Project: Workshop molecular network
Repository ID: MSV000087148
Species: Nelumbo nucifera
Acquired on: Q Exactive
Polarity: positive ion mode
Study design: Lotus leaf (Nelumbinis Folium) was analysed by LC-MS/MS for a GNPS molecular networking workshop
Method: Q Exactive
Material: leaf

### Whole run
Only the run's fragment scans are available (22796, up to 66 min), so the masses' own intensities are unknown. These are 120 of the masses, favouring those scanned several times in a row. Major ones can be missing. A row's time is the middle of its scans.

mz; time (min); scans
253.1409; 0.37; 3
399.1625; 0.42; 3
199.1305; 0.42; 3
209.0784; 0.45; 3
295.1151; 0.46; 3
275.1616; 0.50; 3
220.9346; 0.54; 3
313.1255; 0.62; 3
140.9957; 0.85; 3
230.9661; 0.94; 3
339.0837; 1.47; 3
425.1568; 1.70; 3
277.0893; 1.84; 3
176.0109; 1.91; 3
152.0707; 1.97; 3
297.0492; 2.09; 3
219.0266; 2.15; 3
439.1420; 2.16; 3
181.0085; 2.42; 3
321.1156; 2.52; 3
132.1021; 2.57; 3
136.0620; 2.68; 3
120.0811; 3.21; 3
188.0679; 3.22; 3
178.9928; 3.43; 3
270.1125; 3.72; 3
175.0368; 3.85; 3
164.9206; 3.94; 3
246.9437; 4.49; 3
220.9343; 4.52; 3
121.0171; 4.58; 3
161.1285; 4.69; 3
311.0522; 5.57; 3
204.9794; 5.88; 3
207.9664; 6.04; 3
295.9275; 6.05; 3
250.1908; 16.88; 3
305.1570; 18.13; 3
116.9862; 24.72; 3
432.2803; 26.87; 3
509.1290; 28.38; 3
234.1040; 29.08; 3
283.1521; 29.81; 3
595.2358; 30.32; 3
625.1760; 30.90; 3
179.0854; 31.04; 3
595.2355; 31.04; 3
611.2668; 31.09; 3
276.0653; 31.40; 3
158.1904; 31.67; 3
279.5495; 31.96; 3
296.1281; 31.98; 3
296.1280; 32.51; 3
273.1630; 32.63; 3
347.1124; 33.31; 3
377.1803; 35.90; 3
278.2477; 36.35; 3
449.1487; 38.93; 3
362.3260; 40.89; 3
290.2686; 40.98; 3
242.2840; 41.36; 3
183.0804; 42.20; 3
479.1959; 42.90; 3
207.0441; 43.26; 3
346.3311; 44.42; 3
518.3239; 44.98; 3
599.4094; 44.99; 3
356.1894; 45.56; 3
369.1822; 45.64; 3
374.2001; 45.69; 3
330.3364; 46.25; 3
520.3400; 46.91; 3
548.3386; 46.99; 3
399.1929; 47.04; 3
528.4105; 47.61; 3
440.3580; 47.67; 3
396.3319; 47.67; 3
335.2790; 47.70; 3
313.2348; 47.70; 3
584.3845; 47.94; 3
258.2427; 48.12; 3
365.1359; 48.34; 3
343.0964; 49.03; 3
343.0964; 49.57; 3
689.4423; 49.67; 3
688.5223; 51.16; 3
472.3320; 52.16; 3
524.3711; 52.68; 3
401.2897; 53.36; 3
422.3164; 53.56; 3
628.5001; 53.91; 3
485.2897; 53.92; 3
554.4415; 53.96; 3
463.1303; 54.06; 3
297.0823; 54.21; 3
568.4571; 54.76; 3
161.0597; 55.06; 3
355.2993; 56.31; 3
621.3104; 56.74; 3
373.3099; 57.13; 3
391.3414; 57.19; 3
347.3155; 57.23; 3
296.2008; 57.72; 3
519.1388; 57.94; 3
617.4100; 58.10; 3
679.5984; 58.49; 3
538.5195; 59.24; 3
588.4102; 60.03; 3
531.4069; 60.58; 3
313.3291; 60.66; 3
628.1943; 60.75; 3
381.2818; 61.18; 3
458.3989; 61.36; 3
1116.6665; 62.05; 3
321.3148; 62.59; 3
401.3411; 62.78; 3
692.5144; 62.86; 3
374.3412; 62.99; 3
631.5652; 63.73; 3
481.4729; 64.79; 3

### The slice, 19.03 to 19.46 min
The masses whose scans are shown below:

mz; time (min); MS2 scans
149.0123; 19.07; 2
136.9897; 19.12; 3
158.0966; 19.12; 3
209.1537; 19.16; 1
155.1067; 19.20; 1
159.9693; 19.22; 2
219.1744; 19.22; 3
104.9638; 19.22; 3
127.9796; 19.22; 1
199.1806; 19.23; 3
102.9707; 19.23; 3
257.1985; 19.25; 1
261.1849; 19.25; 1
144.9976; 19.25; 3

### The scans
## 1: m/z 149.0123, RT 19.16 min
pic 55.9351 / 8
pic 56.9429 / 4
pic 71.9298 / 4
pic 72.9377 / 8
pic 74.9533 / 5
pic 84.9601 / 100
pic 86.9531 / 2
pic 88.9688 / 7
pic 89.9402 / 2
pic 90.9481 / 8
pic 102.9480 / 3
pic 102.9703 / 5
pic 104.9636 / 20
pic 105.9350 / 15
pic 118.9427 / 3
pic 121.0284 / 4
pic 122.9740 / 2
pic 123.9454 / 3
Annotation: Reads as inorganic or metal-containing ion.

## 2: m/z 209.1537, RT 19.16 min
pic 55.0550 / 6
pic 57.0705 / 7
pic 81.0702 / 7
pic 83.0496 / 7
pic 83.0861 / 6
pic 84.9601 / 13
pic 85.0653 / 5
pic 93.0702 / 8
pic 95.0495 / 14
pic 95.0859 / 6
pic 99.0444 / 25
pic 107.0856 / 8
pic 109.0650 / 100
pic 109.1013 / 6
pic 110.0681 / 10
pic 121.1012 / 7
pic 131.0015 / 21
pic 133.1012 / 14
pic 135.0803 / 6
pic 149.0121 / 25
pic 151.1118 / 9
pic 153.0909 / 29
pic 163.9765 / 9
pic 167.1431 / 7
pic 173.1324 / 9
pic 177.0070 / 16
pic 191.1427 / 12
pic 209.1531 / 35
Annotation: The ion is C13H21O2+.
Annotated peaks: 55.0550 C4H7+ | 57.0705 C4H9+ | 81.0702 C6H9+ | 83.0496 C5H7O+ | 83.0861 C6H11+ | 85.0653 C5H9O+ | 93.0702 C7H9+ | 95.0495 C6H7O+ | 95.0859 C7H11+ | 99.0444 C5H7O2+ | 107.0856 C8H11+ | 109.0650 C7H9O+ | 109.1013 C8H13+ | 121.1012 C9H13+ | 133.1012 C10H13+ | 135.0803 C9H11O+ | 151.1118 C10H15O+ | 153.0909 C9H13O2+ | 167.1431 C11H19O+ | 173.1324 C13H17+ | 191.1427 C13H19O+ | 209.1531 C13H21O2+ precursor

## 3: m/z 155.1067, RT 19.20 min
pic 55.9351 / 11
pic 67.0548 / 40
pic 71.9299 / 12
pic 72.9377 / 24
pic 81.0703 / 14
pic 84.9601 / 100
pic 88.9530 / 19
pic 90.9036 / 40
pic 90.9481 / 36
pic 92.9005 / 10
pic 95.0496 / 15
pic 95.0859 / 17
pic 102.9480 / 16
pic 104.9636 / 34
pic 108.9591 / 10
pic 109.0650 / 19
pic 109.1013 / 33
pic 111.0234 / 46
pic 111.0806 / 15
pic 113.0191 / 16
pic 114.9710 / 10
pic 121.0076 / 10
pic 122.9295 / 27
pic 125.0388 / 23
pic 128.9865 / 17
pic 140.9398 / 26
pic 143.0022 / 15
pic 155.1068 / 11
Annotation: Ion C9H15O2+, likely [M+H]+ of C9H14O2; structure open. Some main peaks are unassigned, so the spectrum may be mixed.

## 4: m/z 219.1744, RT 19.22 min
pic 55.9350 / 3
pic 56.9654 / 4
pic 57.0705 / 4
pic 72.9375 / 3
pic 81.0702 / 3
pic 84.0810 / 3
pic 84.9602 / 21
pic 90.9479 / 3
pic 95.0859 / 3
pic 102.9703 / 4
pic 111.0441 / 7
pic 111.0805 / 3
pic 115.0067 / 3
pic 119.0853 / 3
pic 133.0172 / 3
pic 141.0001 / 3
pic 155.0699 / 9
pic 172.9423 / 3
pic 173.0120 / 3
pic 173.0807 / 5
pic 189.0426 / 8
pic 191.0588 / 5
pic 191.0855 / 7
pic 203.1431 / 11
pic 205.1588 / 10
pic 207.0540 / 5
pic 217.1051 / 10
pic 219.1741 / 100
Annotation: By mass alone: 119.0853 C9H11+, 111.0805 C7H11O+, 95.0859 C7H11+, 81.0702 C6H9+. Formula: undetermined. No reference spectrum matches.

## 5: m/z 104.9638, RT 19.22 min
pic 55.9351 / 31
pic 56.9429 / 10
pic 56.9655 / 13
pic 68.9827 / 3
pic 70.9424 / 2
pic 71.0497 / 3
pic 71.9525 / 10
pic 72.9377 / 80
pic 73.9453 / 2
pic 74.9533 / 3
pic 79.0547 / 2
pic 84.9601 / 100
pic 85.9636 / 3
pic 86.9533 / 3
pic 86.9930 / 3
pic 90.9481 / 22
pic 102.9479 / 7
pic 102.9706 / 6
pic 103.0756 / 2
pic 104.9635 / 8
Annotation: Reads as inorganic or metal-containing ion.

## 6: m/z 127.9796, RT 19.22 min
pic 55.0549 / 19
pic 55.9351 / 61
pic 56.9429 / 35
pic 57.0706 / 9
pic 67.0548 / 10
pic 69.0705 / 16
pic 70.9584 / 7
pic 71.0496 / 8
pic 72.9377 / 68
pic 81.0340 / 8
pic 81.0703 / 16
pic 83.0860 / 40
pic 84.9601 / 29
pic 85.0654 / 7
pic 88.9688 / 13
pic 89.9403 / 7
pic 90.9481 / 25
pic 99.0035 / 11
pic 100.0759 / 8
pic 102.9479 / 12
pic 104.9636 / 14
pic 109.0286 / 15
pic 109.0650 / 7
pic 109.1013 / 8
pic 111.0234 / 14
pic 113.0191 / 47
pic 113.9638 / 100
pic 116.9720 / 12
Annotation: Probably not a sample metabolite as such: iron adduct ion, FeC3H6NO+.

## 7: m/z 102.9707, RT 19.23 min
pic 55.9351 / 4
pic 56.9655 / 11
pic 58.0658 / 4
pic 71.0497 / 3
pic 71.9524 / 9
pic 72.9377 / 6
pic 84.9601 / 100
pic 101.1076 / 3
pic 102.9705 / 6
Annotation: Reads as inorganic or metal-containing ion.

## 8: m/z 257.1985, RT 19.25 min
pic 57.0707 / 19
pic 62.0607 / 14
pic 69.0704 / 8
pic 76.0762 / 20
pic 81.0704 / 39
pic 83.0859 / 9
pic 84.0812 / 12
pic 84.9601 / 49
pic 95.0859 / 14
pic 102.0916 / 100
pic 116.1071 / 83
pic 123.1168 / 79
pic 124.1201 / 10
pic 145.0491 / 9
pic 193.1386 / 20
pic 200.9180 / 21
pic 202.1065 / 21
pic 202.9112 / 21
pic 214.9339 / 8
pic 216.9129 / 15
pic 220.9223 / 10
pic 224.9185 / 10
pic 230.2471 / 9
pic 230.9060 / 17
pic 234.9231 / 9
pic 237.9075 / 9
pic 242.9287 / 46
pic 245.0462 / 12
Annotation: By mass alone: 123.1168 C9H15+, 116.1071 C6H14NO+, 102.0916 C5H12NO+, 95.0859 C7H11+, 84.0812 C5H10N+, 83.0859 C6H11+, 81.0704 C6H9+, 76.0762 C3H10NO+, 69.0704 C5H9+. Formula: undetermined. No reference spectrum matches.

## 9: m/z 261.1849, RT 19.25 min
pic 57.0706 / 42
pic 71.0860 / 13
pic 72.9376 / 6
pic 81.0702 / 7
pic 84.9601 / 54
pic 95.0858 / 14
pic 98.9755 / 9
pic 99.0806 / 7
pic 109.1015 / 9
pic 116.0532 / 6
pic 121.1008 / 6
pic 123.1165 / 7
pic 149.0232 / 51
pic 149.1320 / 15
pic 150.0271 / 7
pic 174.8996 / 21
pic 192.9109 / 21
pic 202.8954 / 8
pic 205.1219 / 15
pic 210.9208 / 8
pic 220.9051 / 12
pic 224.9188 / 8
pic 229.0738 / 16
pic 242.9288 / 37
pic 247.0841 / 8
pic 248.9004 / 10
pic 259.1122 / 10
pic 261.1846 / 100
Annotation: Tentative composition C17H25O2+. The call may need more than this one scan.

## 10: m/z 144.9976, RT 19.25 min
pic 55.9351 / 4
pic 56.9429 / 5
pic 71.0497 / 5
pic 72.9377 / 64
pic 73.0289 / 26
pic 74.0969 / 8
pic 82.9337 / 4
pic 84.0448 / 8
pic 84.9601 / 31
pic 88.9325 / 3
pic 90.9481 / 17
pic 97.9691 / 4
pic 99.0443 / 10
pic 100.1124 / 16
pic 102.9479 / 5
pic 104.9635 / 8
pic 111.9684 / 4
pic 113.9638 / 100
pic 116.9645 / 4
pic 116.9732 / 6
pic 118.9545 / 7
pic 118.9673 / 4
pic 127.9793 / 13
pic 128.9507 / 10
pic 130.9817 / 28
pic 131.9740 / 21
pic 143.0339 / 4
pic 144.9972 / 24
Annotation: Reads as inorganic or metal-containing ion.

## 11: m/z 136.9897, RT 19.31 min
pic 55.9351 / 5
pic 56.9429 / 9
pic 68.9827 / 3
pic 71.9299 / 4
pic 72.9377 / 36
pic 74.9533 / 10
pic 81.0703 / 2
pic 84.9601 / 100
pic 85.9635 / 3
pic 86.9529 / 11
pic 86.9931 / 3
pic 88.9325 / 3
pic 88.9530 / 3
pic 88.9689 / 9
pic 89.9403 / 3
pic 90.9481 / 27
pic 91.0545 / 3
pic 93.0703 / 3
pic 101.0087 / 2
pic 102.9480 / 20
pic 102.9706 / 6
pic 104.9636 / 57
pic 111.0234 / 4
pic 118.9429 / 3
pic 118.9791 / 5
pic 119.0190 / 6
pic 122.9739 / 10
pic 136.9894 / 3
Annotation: Reads as inorganic or metal-containing ion.

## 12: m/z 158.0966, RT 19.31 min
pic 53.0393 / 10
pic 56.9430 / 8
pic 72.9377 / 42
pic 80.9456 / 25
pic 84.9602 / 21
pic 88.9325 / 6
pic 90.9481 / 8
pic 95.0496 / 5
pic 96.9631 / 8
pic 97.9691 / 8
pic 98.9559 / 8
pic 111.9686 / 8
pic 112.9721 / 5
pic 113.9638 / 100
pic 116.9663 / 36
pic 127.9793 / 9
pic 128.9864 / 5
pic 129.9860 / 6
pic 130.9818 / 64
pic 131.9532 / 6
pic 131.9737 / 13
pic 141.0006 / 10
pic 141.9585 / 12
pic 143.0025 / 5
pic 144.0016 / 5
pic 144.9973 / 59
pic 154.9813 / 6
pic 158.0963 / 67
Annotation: Reads as inorganic or metal-containing ion.

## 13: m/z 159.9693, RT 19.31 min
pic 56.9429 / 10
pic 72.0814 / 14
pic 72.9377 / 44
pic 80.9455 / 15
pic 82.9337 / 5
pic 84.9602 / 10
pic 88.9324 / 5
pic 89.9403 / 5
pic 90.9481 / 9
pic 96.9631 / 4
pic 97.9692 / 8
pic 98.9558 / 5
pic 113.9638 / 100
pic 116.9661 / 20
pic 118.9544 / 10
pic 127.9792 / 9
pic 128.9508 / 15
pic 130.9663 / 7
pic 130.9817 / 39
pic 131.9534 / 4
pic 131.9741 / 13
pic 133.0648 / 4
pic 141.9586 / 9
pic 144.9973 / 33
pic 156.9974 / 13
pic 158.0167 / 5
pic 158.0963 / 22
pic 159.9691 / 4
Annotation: Reads as inorganic or metal-containing ion.

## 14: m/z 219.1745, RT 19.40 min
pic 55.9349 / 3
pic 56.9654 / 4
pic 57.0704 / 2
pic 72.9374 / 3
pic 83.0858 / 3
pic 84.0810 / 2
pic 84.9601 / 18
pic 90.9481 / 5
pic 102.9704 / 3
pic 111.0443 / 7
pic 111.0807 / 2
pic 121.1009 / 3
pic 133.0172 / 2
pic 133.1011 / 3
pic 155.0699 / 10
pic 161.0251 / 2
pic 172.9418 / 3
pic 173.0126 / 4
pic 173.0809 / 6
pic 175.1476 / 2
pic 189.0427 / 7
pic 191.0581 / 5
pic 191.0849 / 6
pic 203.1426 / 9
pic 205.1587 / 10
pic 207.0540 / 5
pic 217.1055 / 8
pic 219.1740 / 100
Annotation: By mass alone: 133.1011 C10H13+, 121.1009 C9H13+, 111.0807 C7H11O+, 83.0858 C6H11+, 57.0704 C4H9+. Formula: undetermined. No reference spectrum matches.

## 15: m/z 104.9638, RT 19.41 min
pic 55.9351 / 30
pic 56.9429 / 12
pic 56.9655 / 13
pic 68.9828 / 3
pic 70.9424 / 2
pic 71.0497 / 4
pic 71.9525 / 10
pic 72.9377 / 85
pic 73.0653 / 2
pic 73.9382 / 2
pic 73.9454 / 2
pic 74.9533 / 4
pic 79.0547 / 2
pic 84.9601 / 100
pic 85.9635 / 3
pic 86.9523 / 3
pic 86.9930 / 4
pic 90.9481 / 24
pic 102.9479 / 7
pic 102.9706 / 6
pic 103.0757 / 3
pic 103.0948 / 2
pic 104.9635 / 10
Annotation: Reads as inorganic or metal-containing ion.

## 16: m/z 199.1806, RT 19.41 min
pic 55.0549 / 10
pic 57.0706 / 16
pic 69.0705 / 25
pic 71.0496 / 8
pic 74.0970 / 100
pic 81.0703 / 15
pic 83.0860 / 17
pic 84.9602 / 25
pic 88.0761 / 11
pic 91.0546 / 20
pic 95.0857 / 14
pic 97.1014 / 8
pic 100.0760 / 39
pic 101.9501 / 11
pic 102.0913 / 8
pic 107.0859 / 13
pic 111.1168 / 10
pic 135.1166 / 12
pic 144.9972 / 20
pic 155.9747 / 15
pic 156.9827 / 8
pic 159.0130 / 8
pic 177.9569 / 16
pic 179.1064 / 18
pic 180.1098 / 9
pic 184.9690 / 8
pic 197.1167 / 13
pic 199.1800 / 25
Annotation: Tentative composition C11H23N2O+. The call may need more than this one scan.
Annotated peaks: 55.0549 C4H7+ | 57.0706 C4H9+ | 69.0705 C5H9+ | 71.0496 C4H7O+ | 74.0970 C4H12N+ | 81.0703 C6H9+ | 83.0860 C6H11+ | 88.0761 C4H10NO+ | 91.0546 C7H7+ | 95.0857 C7H11+ | 97.1014 C7H13+ | 100.0760 C5H10NO+ | 102.0913 C5H12NO+ | 107.0859 C8H11+ | 111.1168 C8H15+ | 135.1166 C10H15+ | 199.1800 C11H23N2O+ precursor
Candidates for C11H22N2O [M+H]+, with the chance of each: 0.23 3-cyclohexyl-1,1-diethylurea, CCN(CC)C(=O)NC1CCCCC1 | 0.77 something else

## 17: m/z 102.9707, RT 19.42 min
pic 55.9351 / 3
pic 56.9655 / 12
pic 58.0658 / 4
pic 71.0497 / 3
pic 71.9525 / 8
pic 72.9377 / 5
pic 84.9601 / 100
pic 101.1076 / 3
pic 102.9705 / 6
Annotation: Reads as inorganic or metal-containing ion.

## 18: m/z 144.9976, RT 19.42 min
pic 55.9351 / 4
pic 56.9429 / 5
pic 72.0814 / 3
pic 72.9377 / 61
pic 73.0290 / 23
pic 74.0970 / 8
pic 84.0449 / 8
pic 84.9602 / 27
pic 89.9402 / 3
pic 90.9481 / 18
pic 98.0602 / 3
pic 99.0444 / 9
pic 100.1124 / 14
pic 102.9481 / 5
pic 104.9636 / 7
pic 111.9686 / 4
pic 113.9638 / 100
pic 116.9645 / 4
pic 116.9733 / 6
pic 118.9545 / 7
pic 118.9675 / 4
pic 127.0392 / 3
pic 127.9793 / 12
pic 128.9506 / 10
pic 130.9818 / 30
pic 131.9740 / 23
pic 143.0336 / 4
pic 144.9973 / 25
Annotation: Reads as inorganic or metal-containing ion.

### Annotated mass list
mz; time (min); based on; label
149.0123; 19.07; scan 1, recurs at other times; probably an inorganic or metal-containing ion (perhaps background, or a peak's tail)
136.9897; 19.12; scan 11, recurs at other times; probably an inorganic or metal-containing ion (perhaps background, or a peak's tail)
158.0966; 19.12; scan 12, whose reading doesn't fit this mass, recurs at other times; unlabelled (perhaps background, or a peak's tail)
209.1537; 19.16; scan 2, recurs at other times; C13H21O2+ (perhaps background, or a peak's tail)
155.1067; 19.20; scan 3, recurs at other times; probably C9H14O2 [M+H]+ (the spectrum may be mixed) (perhaps background, or a peak's tail)
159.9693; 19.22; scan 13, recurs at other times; probably an inorganic or metal-containing ion (perhaps background, or a peak's tail)
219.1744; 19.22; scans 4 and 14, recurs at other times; unlabelled (perhaps background, or a peak's tail)
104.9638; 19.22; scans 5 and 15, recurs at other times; probably an inorganic or metal-containing ion (perhaps background, or a peak's tail)
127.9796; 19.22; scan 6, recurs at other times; probably an iron adduct ion (perhaps background, or a peak's tail)
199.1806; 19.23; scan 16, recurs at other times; tentatively C11H23N2O+ (perhaps background, or a peak's tail)
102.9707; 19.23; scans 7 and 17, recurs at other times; probably an inorganic or metal-containing ion (perhaps background, or a peak's tail)
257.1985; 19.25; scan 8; unlabelled
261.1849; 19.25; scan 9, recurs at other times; tentatively C17H25O2+ (perhaps background, or a peak's tail)
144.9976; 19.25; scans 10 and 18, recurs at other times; probably an inorganic or metal-containing ion (perhaps background, or a peak's tail)